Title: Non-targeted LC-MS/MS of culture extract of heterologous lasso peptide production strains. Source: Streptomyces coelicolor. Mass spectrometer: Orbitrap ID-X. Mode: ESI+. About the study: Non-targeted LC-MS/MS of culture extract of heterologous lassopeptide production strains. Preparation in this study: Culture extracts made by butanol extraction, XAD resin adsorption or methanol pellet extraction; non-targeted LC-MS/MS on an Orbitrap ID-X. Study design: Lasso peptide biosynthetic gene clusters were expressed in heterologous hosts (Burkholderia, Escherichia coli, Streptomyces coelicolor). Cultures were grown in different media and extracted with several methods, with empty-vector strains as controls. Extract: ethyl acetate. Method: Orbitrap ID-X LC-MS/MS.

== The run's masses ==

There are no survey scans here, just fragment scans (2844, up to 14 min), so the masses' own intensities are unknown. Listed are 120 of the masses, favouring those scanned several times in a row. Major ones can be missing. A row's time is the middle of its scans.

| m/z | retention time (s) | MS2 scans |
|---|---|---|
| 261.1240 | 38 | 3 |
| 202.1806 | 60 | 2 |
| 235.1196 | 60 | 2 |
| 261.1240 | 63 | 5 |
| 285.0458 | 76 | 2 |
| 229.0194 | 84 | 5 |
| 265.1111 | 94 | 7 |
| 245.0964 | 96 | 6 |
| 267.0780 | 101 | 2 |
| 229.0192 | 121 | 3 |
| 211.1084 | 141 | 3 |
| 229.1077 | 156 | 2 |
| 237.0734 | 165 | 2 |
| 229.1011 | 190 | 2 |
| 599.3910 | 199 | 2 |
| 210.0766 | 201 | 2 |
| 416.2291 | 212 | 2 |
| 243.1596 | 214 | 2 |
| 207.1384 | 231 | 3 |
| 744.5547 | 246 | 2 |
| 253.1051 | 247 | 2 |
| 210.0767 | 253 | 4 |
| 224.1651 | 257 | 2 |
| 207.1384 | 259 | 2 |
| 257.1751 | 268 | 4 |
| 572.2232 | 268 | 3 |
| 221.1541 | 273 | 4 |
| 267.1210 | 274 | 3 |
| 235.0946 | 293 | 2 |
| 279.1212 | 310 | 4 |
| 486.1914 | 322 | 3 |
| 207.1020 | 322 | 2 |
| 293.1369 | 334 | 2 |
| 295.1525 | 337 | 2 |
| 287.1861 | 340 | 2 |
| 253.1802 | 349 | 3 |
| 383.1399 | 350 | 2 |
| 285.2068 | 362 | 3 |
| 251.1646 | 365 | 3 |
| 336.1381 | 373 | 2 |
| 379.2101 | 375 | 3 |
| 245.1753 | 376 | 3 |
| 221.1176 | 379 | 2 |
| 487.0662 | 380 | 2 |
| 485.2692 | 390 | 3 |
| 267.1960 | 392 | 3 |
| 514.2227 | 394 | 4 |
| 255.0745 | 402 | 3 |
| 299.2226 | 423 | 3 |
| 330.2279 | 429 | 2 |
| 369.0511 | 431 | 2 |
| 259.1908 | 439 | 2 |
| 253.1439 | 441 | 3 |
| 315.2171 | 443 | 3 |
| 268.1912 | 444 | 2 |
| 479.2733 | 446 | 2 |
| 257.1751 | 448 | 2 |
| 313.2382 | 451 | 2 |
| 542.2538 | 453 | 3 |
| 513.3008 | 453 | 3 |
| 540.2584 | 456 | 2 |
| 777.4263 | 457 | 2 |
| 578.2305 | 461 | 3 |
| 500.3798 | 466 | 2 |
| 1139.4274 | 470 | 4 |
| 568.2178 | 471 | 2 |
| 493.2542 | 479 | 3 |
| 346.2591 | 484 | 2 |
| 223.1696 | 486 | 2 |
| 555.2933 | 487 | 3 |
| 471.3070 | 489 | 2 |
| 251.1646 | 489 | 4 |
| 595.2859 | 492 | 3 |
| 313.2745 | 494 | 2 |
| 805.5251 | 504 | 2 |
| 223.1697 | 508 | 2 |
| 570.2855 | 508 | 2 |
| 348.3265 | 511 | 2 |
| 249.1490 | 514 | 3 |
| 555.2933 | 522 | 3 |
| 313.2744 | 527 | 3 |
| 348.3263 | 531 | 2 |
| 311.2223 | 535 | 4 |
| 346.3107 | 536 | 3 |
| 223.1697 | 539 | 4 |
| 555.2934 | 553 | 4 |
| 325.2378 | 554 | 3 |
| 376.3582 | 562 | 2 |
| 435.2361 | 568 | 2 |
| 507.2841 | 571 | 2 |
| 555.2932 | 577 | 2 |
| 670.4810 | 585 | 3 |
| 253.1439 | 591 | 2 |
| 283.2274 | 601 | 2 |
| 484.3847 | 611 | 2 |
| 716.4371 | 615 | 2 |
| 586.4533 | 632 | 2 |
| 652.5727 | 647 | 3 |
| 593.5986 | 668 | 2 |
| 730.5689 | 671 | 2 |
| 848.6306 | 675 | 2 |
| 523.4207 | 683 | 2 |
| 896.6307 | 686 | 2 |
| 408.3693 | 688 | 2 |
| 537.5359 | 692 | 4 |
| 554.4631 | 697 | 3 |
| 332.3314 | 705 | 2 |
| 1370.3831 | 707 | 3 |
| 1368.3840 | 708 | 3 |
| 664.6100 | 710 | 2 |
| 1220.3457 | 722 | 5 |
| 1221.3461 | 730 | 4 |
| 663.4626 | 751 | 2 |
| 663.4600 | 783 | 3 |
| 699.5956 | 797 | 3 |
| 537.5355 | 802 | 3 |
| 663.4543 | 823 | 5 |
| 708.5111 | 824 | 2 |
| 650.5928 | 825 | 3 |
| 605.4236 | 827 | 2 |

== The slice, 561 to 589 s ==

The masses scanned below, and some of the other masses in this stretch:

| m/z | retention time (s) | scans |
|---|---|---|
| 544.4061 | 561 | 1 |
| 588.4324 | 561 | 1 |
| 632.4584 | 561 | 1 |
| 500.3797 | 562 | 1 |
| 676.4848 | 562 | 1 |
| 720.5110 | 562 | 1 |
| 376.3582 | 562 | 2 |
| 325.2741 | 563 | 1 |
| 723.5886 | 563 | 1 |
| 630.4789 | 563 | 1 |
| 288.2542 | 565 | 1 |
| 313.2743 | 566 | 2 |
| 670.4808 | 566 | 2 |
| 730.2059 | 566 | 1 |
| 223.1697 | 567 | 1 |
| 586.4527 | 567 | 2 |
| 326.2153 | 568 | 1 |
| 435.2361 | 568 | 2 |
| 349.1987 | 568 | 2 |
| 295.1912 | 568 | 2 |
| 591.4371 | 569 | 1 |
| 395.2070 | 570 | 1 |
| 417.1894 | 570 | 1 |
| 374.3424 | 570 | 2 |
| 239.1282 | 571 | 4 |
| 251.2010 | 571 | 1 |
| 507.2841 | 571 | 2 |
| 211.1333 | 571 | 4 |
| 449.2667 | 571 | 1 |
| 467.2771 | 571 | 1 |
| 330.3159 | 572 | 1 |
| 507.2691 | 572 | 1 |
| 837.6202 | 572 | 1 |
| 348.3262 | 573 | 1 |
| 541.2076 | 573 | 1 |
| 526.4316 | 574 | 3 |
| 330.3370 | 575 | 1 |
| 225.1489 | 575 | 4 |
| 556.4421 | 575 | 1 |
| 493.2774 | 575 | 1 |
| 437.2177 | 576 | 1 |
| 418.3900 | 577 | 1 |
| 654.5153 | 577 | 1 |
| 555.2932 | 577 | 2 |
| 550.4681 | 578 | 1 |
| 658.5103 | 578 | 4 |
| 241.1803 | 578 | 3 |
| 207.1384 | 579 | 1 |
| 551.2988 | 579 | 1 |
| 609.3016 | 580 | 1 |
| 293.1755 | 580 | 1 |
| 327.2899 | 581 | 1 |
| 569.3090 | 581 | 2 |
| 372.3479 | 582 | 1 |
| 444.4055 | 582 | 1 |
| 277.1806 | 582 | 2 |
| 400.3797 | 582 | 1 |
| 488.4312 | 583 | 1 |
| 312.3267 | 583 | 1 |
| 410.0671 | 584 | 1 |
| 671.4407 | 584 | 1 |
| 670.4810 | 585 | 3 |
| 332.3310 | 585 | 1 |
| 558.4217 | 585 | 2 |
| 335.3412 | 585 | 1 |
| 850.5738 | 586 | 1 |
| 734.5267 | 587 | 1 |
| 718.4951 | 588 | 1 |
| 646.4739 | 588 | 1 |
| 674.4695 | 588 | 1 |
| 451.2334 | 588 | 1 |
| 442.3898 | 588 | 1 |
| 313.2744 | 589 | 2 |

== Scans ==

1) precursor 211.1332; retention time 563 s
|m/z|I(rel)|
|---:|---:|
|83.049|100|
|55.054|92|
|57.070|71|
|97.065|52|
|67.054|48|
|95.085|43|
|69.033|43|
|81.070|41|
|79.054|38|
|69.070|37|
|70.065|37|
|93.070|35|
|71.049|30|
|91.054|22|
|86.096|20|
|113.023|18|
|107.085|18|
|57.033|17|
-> Small ions: 113.023 C5H5O3+, 107.085 C8H11+, 97.065 C6H9O+, 95.085 C7H11+, 93.070 C7H9+, 91.054 C7H7+, 86.096 C5H12N+, 83.049 C5H7O+, 81.070 C6H9+, 79.054 C6H7+, 71.049 C4H7O+, 69.070 C5H9+, 69.033 C4H5O+, 67.054 C5H7+, 57.070 C4H9+, 57.033 C3H5O+, 55.054 C4H7+. Possible markers: 91.054 (benzyl or tropylium), 86.096 (leucine or isoleucine immonium).

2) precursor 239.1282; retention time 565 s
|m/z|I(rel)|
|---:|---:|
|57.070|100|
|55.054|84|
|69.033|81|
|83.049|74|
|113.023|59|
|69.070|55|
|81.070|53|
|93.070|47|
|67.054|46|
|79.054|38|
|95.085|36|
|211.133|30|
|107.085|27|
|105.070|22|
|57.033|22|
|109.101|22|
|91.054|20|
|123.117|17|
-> Composition C13H19O4+; not identified further. Estimated probability 1.00.
Peaks: m/z 211.133 C12H19O3+ | m/z 123.117 C9H15+ | m/z 113.023 C5H5O3+ | m/z 109.101 C8H13+ | m/z 107.085 C8H11+ | m/z 105.070 C8H9+ | m/z 95.085 C7H11+ | m/z 93.070 C7H9+ | m/z 91.054 C7H7+ | m/z 83.049 C5H7O+ | m/z 81.070 C6H9+ | m/z 79.054 C6H7+ | m/z 69.070 C5H9+ | m/z 69.033 C4H5O+ | m/z 67.054 C5H7+ | m/z 57.070 C4H9+ | m/z 57.033 C3H5O+ | m/z 55.054 C4H7+

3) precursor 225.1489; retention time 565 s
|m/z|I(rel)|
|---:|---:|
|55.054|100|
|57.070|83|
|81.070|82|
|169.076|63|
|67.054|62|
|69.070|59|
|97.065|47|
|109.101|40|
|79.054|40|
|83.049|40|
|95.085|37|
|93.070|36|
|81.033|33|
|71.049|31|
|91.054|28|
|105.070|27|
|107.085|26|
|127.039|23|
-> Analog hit: Jasmonic acid | CCC=CCC1C(=O)CCC1CC(=O)O | [M+H]+ | delta +14.0157 | +CH2. So [M+H]+ of C13H20O3. Treat the relationship as a lead only.
Peaks: m/z 109.101 C8H13+ | m/z 107.085 C8H11+ | m/z 105.070 C8H9+ | m/z 97.065 C6H9O+ | m/z 95.085 C7H11+ | m/z 93.070 C7H9+ | m/z 91.054 C7H7+ | m/z 83.049 C5H7O+ | m/z 81.070 C6H9+ | m/z 81.033 C5H5O+ | m/z 79.054 C6H7+ | m/z 71.049 C4H7O+ | m/z 69.070 C5H9+ | m/z 67.054 C5H7+ | m/z 57.070 C4H9+ | m/z 55.054 C4H7+

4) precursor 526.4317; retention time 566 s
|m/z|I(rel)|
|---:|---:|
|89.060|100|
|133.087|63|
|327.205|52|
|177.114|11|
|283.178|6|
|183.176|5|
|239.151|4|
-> Composition C27H60NO8+; not identified further. This scan alone may not settle the call.

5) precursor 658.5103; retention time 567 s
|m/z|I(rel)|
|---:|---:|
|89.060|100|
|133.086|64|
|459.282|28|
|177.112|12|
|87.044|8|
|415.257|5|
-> C33H72NO11+; most likely C33H68O11 as [M+NH4]+. No structure assigned. Estimated probability 0.78. Likely class: Organooxygen compounds.
Peaks: m/z 177.112 C8H17O4+ | m/z 133.086 C6H13O3+ | m/z 89.060 C4H9O2+ | m/z 87.044 C4H7O2+
Candidates for C33H68O11 [M+NH4]+, with the chance of each: 0.23 C13-Alcohol-10-ethoxylate, CCCCCCCCCCCCCOCCOCCOCCOCCOCCOCCOCCOCCOCCOCCO | 0.20 CCCCCCCCCCCC(C)OCCOCCOCCOCCOCCOCCOCCOCCOCCOCCO | 0.05 CC(C)CCCCCCCCCCOCCOCCOCCOCCOCCOCCOCCOCCOCCOCCO | 0.52 not listed

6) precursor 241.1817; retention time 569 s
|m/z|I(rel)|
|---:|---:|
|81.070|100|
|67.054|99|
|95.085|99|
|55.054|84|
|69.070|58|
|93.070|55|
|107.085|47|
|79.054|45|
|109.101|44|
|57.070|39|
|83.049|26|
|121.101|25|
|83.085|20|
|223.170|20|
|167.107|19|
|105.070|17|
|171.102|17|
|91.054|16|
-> C14H25O3+; most likely C14H24O3 as [M+H]+. No structure assigned. Estimated probability 0.90.
Peaks: m/z 171.102 C9H15O3+ | m/z 167.107 C10H15O2+ | m/z 121.101 C9H13+ | m/z 109.101 C8H13+ | m/z 107.085 C8H11+ | m/z 105.070 C8H9+ | m/z 95.085 C7H11+ | m/z 93.070 C7H9+ | m/z 91.054 C7H7+ | m/z 83.085 C6H11+ | m/z 83.049 C5H7O+ | m/z 81.070 C6H9+ | m/z 79.054 C6H7+ | m/z 69.070 C5H9+ | m/z 67.054 C5H7+ | m/z 57.070 C4H9+ | m/z 55.054 C4H7+

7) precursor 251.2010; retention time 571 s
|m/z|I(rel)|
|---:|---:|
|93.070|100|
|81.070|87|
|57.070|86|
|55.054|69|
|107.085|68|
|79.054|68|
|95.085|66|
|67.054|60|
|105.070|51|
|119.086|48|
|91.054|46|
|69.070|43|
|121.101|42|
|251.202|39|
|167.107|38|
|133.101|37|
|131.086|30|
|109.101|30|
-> Composition C16H27O2+; not identified further. Estimated probability 1.00.
Peaks: m/z 251.202 C16H27O2+ precursor | m/z 167.107 C10H15O2+ | m/z 133.101 C10H13+ | m/z 131.086 C10H11+ | m/z 121.101 C9H13+ | m/z 119.086 C9H11+ | m/z 109.101 C8H13+ | m/z 107.085 C8H11+ | m/z 105.070 C8H9+ | m/z 95.085 C7H11+ | m/z 93.070 C7H9+ | m/z 91.054 C7H7+ | m/z 81.070 C6H9+ | m/z 79.054 C6H7+ | m/z 69.070 C5H9+ | m/z 67.054 C5H7+ | m/z 57.070 C4H9+ | m/z 55.054 C4H7+

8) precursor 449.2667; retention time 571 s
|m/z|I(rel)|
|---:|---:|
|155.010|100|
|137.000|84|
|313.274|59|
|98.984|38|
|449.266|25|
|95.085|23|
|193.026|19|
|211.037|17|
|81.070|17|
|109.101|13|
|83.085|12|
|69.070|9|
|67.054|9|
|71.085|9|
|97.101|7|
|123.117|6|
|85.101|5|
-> Tentative formulas, best first: C22H42O7P+ 0.40. Small ions: 123.117 C9H15+, 109.101 C8H13+, 97.101 C7H13+, 95.085 C7H11+, 83.085 C6H11+, 81.070 C6H9+, 71.085 C5H11+, 69.070 C5H9+, 67.054 C5H7+.

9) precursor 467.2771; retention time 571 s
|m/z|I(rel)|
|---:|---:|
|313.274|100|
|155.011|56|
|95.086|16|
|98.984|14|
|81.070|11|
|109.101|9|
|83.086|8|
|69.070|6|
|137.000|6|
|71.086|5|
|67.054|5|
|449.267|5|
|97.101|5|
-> Best ion formula, uncertain: C22H44O8P+. Estimated probability 0.68.
Peaks: m/z 449.267 C22H42O7P+ | m/z 313.274 C19H37O3+ | m/z 155.011 C3H8O5P+ | m/z 137.000 C3H6O4P+ | m/z 109.101 C8H13+ | m/z 98.984 H4O4P+ | m/z 97.101 C7H13+ | m/z 95.086 C7H11+ | m/z 83.086 C6H11+ | m/z 81.070 C6H9+ | m/z 71.086 C5H11+ | m/z 69.070 C5H9+ | m/z 67.054 C5H7+

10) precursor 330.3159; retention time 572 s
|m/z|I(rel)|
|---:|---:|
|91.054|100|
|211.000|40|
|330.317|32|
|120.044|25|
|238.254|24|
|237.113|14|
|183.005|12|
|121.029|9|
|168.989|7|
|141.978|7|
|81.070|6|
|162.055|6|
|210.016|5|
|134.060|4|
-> C23H40N+; most likely C23H39N as [M+H]+. No structure assigned. Estimated probability 0.79.
Peaks: m/z 330.317 C23H40N+ precursor | m/z 238.254 C16H32N+ | m/z 91.054 C7H7+ | m/z 81.070 C6H9+

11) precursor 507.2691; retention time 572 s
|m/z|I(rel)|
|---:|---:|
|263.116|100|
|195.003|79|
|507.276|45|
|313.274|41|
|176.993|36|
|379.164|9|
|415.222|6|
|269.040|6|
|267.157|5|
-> Probably LPG 16:0, C22H45O9P, as [M+Na]+. Estimated probability 0.88.
Peaks: m/z 415.222 C19H37NaO6P+ | m/z 313.274 C19H37O3+ | m/z 269.040 C6H15NaO8P+ | m/z 267.157 C13H24NaO4+ | m/z 195.003 C3H9NaO6P+ | m/z 176.993 C3H7NaO5P+

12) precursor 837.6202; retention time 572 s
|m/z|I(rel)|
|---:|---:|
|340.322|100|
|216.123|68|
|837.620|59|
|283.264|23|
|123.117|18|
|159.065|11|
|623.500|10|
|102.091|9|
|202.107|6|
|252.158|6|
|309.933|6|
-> Small ions: 159.065 C7H11O4+, 123.117 C9H15+, 102.091 C5H12NO+.

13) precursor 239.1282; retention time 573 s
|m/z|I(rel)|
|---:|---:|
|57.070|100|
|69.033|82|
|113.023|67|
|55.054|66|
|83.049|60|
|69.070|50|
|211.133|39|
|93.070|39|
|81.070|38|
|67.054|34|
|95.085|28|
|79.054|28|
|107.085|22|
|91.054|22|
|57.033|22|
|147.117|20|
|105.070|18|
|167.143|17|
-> Composition C13H19O4+; not identified further. Estimated probability 1.00.
Peaks: m/z 211.133 C12H19O3+ | m/z 167.143 C11H19O+ | m/z 147.117 C11H15+ | m/z 113.023 C5H5O3+ | m/z 107.085 C8H11+ | m/z 105.070 C8H9+ | m/z 95.085 C7H11+ | m/z 93.070 C7H9+ | m/z 91.054 C7H7+ | m/z 83.049 C5H7O+ | m/z 81.070 C6H9+ | m/z 79.054 C6H7+ | m/z 69.070 C5H9+ | m/z 69.033 C4H5O+ | m/z 67.054 C5H7+ | m/z 57.070 C4H9+ | m/z 57.033 C3H5O+ | m/z 55.054 C4H7+

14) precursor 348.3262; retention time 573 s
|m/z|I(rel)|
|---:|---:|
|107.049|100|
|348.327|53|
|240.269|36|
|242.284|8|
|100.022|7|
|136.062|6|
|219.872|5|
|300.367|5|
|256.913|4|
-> Composition C23H42NO+; not identified further. Estimated probability 0.99.
Peaks: m/z 348.327 C23H42NO+ precursor | m/z 242.284 C16H36N+ | m/z 240.269 C16H34N+ | m/z 107.049 C7H7O+
Candidates for C23H42NO [M]+, with the chance of each: 0.08 CCCCCCCCCCCCCC[N+](C)(C)Cc1cccc(O)c1 (in silico) | 0.04 CCCCCCCCCCCCCC[N+](C)(C)C(O)c1ccccc1 (in silico) | 0.88 not listed

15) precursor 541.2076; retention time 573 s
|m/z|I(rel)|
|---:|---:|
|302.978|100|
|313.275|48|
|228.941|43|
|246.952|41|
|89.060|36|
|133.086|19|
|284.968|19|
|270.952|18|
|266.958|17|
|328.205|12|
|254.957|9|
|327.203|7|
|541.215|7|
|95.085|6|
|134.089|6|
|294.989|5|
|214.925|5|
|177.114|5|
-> Small ions: 133.086 C6H13O3+, 95.085 C7H11+, 89.060 C4H9O2+. Possible markers: 133.086 (polyethylene glycol unit), 89.060 (polyethylene glycol unit).

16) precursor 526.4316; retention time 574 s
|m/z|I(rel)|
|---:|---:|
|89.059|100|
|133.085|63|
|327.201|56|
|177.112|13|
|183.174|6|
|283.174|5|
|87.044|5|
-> C27H60NO8+; most likely C27H56O8 as [M+NH4]+. No structure assigned. Estimated probability 0.99. Likely class: Organooxygen compounds.
Peaks: m/z 327.201 C14H31O8+ | m/z 283.174 C12H27O7+ | m/z 183.174 C12H23O+ | m/z 87.044 C4H7O2+
Candidates for C27H56O8 [M+NH4]+, with the chance of each: 0.19 CCCCCCCCCCCCCOCCOCCOCCOCCOCCOCCOCCO | 0.10 CCCCCCCCCCCC(C)OCCOCCOCCOCCOCCOCCOCCO (in silico) | 0.71 not listed

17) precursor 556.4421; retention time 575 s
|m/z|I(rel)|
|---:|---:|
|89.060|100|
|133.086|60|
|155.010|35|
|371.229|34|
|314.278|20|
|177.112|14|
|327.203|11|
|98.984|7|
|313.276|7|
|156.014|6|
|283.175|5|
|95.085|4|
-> [M+NH4]+ of C28H58O9; probably Octaethylene glycol monododecyl ether, CCCCCCCCCCCCOCCOCCOCCOCCOCCOCCOCCOCCO or a near isomer. Estimated probability 0.72.
Peaks: m/z 283.175 C12H27O7+ | m/z 177.112 C8H17O4+ | m/z 133.086 C6H13O3+ | m/z 95.085 C7H11+ | m/z 89.060 C4H9O2+

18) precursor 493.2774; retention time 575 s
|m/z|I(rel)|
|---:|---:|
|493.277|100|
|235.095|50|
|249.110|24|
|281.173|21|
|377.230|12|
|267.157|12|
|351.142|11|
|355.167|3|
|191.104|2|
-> Best ion formula, uncertain: C25H42NaO8+. Estimated probability 0.80.
Peaks: m/z 493.277 C25H42NaO8+ precursor | m/z 377.230 C20H34NaO5+ | m/z 351.142 C16H24NaO7+ | m/z 281.173 C14H26NaO4+ | m/z 267.157 C13H24NaO4+ | m/z 249.110 C12H18NaO4+ | m/z 235.095 C11H16NaO4+ | m/z 191.104 C10H16NaO2+

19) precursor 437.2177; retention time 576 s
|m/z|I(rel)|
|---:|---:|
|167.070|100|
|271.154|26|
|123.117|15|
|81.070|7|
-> Best ion formula, uncertain: C23H33O8+. Estimated probability 0.81.
Peaks: m/z 271.154 C14H23O5+ | m/z 167.070 C9H11O3+ | m/z 123.117 C9H15+ | m/z 81.070 C6H9+

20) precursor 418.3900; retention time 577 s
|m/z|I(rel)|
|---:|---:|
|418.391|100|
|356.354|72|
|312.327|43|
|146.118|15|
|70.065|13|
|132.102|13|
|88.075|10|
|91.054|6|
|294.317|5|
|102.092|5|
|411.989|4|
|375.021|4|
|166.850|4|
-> Composition C24H52NO4+; not identified further.

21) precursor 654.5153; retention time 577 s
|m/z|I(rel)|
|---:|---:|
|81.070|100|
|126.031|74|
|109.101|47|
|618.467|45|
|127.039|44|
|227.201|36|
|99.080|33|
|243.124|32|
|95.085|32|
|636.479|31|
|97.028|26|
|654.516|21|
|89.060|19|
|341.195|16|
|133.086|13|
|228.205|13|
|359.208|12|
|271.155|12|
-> Small ions: 133.086 C6H13O3+, 127.039 C6H7O3+, 109.101 C8H13+, 99.080 C6H11O+, 97.028 C5H5O2+, 95.085 C7H11+, 89.060 C4H9O2+, 81.070 C6H9+. Possible markers: 89.060 (polyethylene glycol unit).

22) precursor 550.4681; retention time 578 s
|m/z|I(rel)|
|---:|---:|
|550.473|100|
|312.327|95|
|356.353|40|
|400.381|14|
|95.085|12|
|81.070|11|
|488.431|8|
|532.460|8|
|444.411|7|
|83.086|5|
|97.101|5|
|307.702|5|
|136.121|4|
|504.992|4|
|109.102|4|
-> Small ions: 97.101 C7H13+, 95.085 C7H11+, 83.086 C6H11+, 81.070 C6H9+.

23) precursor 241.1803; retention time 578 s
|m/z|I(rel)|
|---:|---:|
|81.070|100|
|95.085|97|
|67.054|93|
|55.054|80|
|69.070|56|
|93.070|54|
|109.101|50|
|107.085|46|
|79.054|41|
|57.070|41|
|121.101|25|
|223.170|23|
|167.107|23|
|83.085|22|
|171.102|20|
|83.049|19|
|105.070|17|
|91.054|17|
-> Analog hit: 12-Hydroxy lauric acid | O=C(O)CCCCCCCCCCCO | [M+H-H2O]+ | delta +42.0106 | +C2H2O. That gives C14H25O3+. The link is tentative.
Peaks: m/z 171.102 C9H15O3+ | m/z 167.107 C10H15O2+ | m/z 121.101 C9H13+ | m/z 109.101 C8H13+ | m/z 107.085 C8H11+ | m/z 105.070 C8H9+ | m/z 95.085 C7H11+ | m/z 93.070 C7H9+ | m/z 91.054 C7H7+ | m/z 83.085 C6H11+ | m/z 83.049 C5H7O+ | m/z 81.070 C6H9+ | m/z 79.054 C6H7+ | m/z 69.070 C5H9+ | m/z 67.054 C5H7+ | m/z 57.070 C4H9+ | m/z 55.054 C4H7+

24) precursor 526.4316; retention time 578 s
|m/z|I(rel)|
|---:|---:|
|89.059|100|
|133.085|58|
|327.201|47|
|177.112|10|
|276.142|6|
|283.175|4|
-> C27H60NO8+; most likely C27H56O8 as [M+NH4]+. No structure assigned. Estimated probability 0.99. Likely class: Organooxygen compounds.
Peaks: m/z 327.201 C14H31O8+ | m/z 283.175 C12H27O7+
Candidates for C27H56O8 [M+NH4]+, with the chance of each: 0.19 CCCCCCCCCCCCCOCCOCCOCCOCCOCCOCCOCCO | 0.10 CCCCCCCCCCCC(C)OCCOCCOCCOCCOCCOCCOCCO (in silico) | 0.71 not listed

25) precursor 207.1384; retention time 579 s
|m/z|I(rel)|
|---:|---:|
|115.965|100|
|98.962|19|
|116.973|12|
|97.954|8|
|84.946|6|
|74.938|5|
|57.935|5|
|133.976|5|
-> Composition C13H19O2+; not identified further. This ion alone may not settle the call. Some main peaks are unassigned, so the spectrum may be mixed.

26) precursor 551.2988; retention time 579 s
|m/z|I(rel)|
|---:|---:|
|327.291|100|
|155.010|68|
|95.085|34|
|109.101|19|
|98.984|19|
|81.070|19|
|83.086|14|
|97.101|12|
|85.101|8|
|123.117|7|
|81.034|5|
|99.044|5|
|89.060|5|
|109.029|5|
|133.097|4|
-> Composition C26H48O10P+; not identified further. Estimated probability 0.94.
Peaks: m/z 155.010 C3H8O5P+ | m/z 123.117 C9H15+ | m/z 109.101 C8H13+ | m/z 109.029 C6H5O2+ | m/z 99.044 C5H7O2+ | m/z 98.984 H4O4P+ | m/z 97.101 C7H13+ | m/z 95.085 C7H11+ | m/z 89.060 C4H9O2+ | m/z 85.101 C6H13+ | m/z 83.086 C6H11+ | m/z 81.070 C6H9+ | m/z 81.034 C5H5O+

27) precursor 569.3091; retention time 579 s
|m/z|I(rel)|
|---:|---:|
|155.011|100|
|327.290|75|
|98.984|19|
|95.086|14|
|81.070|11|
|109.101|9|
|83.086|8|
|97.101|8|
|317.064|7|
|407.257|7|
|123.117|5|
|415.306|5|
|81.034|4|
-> Probably LPI 17:0, C26H51O12P, as [M+H-H2O]+. Estimated probability 0.80.
Peaks: m/z 415.306 C23H43O6+ | m/z 407.257 C20H40O6P+ | m/z 327.290 C20H39O3+ | m/z 317.064 C9H18O10P+ | m/z 155.011 C3H8O5P+ | m/z 123.117 C9H15+ | m/z 109.101 C8H13+ | m/z 98.984 H4O4P+ | m/z 97.101 C7H13+ | m/z 95.086 C7H11+ | m/z 83.086 C6H11+ | m/z 81.070 C6H9+ | m/z 81.034 C5H5O+

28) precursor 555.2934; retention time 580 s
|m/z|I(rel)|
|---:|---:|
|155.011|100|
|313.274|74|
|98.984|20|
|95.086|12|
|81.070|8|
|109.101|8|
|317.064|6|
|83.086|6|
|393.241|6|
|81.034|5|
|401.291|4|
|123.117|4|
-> Probably LPI 16:0, C25H49O12P, as [M+H-H2O]+. Estimated probability 0.83.
Peaks: m/z 401.291 C22H41O6+ | m/z 393.241 C19H38O6P+ | m/z 317.064 C9H18O10P+ | m/z 313.274 C19H37O3+ | m/z 155.011 C3H8O5P+ | m/z 123.117 C9H15+ | m/z 109.101 C8H13+ | m/z 98.984 H4O4P+ | m/z 95.086 C7H11+ | m/z 83.086 C6H11+ | m/z 81.070 C6H9+ | m/z 81.034 C5H5O+

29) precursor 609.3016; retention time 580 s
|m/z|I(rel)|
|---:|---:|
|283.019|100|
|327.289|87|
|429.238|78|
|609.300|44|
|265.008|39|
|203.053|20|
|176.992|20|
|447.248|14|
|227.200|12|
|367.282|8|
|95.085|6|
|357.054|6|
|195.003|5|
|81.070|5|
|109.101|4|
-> C26H51NaO12P+; most likely C26H51O12P as [M+Na]+. No structure assigned. Estimated probability 0.97. Likely class: Glycerophospholipids.
Peaks: m/z 609.300 C26H51NaO12P+ precursor | m/z 447.248 C20H41NaO7P+ | m/z 429.238 C20H39NaO6P+ | m/z 367.282 C20H40NaO4+ | m/z 327.289 C20H39O3+ | m/z 283.019 C6H13NaO9P+ | m/z 265.008 C6H11NaO8P+ | m/z 227.200 C14H27O2+ | m/z 203.053 C6H12NaO6+ | m/z 195.003 C3H9NaO6P+ | m/z 176.992 C3H7NaO5P+ | m/z 109.101 C8H13+ | m/z 95.085 C7H11+ | m/z 81.070 C6H9+

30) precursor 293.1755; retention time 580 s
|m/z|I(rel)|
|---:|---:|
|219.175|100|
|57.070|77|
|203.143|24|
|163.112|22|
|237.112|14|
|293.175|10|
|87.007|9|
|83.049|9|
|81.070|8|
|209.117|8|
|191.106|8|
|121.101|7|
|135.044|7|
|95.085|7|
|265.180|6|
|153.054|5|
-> C17H25O4+; most likely C17H24O4 as [M+H]+. No structure assigned. Estimated probability 0.97.
Peaks: m/z 293.175 C17H25O4+ precursor | m/z 265.180 C16H25O3+ | m/z 237.112 C13H17O4+ | m/z 219.175 C15H23O+ | m/z 209.117 C12H17O3+ | m/z 203.143 C14H19O+ | m/z 191.106 C12H15O2+ | m/z 163.112 C11H15O+ | m/z 153.054 C8H9O3+ | m/z 135.044 C8H7O2+ | m/z 121.101 C9H13+ | m/z 95.085 C7H11+ | m/z 87.007 C3H3O3+ | m/z 83.049 C5H7O+ | m/z 81.070 C6H9+ | m/z 57.070 C4H9+
Candidates for C17H24O4 [M+H]+, with the chance of each: 0.48 3-(3,5-ditert-butyl-4-hydroxyphenyl)-2-oxopropanoic acid, CC(C)(C)c1cc(CC(=O)C(=O)O)cc(C(C)(C)C)c1O | 0.52 not listed

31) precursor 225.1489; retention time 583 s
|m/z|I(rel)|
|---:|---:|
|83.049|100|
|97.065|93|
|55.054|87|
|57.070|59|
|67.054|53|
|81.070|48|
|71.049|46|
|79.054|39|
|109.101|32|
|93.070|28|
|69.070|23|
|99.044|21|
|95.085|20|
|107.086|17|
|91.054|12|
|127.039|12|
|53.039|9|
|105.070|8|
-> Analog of Jasmonic acid (CCC=CCC1C(=O)CCC1CC(=O)O); mass difference +14.0157, +CH2. Formula C13H20O3, [M+H]+. The formula is firmer than the structure.
Peaks: m/z 109.101 C8H13+ | m/z 107.086 C8H11+ | m/z 105.070 C8H9+ | m/z 99.044 C5H7O2+ | m/z 97.065 C6H9O+ | m/z 95.085 C7H11+ | m/z 93.070 C7H9+ | m/z 91.054 C7H7+ | m/z 83.049 C5H7O+ | m/z 81.070 C6H9+ | m/z 79.054 C6H7+ | m/z 71.049 C4H7O+ | m/z 69.070 C5H9+ | m/z 67.054 C5H7+ | m/z 57.070 C4H9+ | m/z 55.054 C4H7+ | m/z 53.039 C4H5+

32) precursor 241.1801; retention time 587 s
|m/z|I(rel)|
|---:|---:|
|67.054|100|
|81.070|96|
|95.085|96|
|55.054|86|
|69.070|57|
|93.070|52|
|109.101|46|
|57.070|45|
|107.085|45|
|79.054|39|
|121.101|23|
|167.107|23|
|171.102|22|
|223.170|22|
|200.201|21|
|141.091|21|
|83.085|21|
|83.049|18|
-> Composition C14H25O3+; not identified further. Estimated probability 1.00.
Peaks: m/z 171.102 C9H15O3+ | m/z 167.107 C10H15O2+ | m/z 141.091 C8H13O2+ | m/z 121.101 C9H13+ | m/z 109.101 C8H13+ | m/z 107.085 C8H11+ | m/z 95.085 C7H11+ | m/z 93.070 C7H9+ | m/z 83.085 C6H11+ | m/z 83.049 C5H7O+ | m/z 81.070 C6H9+ | m/z 79.054 C6H7+ | m/z 69.070 C5H9+ | m/z 67.054 C5H7+ | m/z 57.070 C4H9+ | m/z 55.054 C4H7+

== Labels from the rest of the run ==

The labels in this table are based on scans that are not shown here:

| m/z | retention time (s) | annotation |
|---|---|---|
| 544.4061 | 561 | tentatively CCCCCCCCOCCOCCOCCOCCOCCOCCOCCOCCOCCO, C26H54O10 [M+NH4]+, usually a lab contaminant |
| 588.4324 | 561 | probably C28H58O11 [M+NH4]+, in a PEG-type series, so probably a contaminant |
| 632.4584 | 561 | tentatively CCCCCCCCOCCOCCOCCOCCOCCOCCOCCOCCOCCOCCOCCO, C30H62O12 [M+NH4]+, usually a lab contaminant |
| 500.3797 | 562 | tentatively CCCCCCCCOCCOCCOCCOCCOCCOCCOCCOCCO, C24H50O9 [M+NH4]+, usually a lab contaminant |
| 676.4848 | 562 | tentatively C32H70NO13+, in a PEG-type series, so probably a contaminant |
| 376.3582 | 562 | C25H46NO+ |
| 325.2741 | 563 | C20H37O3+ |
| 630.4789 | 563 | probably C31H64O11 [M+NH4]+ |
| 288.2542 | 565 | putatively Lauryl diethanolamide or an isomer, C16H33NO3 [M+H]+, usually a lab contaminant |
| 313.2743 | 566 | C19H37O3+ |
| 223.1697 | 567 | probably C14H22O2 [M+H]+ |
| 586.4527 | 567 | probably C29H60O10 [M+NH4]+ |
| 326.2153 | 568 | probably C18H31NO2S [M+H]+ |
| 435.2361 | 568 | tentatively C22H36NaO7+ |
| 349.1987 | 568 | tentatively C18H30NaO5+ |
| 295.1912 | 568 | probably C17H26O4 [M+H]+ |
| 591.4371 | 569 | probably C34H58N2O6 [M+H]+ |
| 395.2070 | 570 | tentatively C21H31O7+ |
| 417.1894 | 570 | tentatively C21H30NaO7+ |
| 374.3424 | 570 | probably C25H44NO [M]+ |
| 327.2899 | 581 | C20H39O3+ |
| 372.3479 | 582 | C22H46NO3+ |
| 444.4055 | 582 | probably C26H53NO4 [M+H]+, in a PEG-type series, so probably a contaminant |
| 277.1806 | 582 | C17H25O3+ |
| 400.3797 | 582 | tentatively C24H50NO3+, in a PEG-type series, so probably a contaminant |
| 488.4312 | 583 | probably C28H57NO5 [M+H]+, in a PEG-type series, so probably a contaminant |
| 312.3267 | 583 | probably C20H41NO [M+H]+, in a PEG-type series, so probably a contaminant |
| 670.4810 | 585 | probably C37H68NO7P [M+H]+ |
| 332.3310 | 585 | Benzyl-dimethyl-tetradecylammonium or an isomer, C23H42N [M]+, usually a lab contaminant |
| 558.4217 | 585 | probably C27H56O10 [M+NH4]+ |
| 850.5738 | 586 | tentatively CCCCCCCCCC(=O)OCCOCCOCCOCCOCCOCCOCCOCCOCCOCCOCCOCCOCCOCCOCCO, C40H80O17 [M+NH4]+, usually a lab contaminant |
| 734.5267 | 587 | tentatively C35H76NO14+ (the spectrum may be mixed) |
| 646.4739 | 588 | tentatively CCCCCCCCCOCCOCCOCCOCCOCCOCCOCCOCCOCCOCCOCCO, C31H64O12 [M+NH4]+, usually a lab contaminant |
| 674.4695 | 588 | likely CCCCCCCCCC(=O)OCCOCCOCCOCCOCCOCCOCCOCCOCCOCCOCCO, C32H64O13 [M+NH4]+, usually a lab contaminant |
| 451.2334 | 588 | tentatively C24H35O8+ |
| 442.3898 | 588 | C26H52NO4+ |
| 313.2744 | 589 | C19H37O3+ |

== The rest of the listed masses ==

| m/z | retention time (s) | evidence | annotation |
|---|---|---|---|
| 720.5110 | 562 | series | likely an ethoxylated polymer, in a series with steps of C2H4O |
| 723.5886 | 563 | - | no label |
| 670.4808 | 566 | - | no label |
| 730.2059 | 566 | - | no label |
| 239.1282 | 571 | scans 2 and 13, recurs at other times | C13H19O4+ (perhaps background, or a peak's tail) |
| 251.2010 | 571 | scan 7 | C16H27O2+ |
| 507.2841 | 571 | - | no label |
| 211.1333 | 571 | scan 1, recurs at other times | no label (perhaps background, or a peak's tail) |
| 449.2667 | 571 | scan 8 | no label |
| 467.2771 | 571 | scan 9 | tentatively C22H44O8P+ |
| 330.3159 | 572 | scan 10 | probably C23H39N [M+H]+ |
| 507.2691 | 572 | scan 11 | likely LPG 16:0, C22H45O9P [M+Na]+ |
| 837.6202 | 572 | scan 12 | no label |
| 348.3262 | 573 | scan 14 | C23H42NO+ |
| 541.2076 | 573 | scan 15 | no label |
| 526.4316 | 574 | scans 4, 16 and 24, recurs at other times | probably C27H56O8 [M+NH4]+ (perhaps background, or a peak's tail) |
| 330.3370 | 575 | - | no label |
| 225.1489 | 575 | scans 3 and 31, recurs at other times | probably C13H20O3 [M+H]+ (perhaps background, or a peak's tail) |
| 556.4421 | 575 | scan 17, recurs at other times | likely Octaethylene glycol monododecyl ether or an isomer, C28H58O9 [M+NH4]+, usually a lab contaminant (perhaps background, or a peak's tail) |
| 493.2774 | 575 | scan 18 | tentatively C25H42NaO8+ |
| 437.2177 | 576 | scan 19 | tentatively C23H33O8+ |
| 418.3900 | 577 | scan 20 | probably C24H52NO4+ |
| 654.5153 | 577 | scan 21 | no label |
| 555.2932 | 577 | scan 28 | likely LPI 16:0, C25H49O12P [M+H-H2O]+ |
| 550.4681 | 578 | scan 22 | no label |
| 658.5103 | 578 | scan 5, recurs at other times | probably C33H68O11 [M+NH4]+ (perhaps background, or a peak's tail) |
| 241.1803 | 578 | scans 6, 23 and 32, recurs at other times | probably C14H24O3 [M+H]+ (perhaps background, or a peak's tail) |
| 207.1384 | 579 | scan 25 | probably C13H19O2+ (the spectrum may be mixed) |
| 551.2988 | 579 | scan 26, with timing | probably [M+H-2H2O]+ of the molecule that gives 569.3090 (likely LPI 17:0) |
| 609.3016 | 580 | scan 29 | probably C26H51O12P [M+Na]+ |
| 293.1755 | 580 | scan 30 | probably C17H24O4 [M+H]+ |
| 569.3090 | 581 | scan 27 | likely LPI 17:0, C26H51O12P [M+H-H2O]+ |
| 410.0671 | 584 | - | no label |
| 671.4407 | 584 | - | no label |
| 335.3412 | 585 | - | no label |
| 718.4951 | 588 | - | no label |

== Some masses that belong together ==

- At 581 s, 2 masses probably come from one molecule, likely LPI 17:0 (C26H51O12P): 569.3090 [M+H-H2O]+ and 551.2988 [M+H-2H2O]+.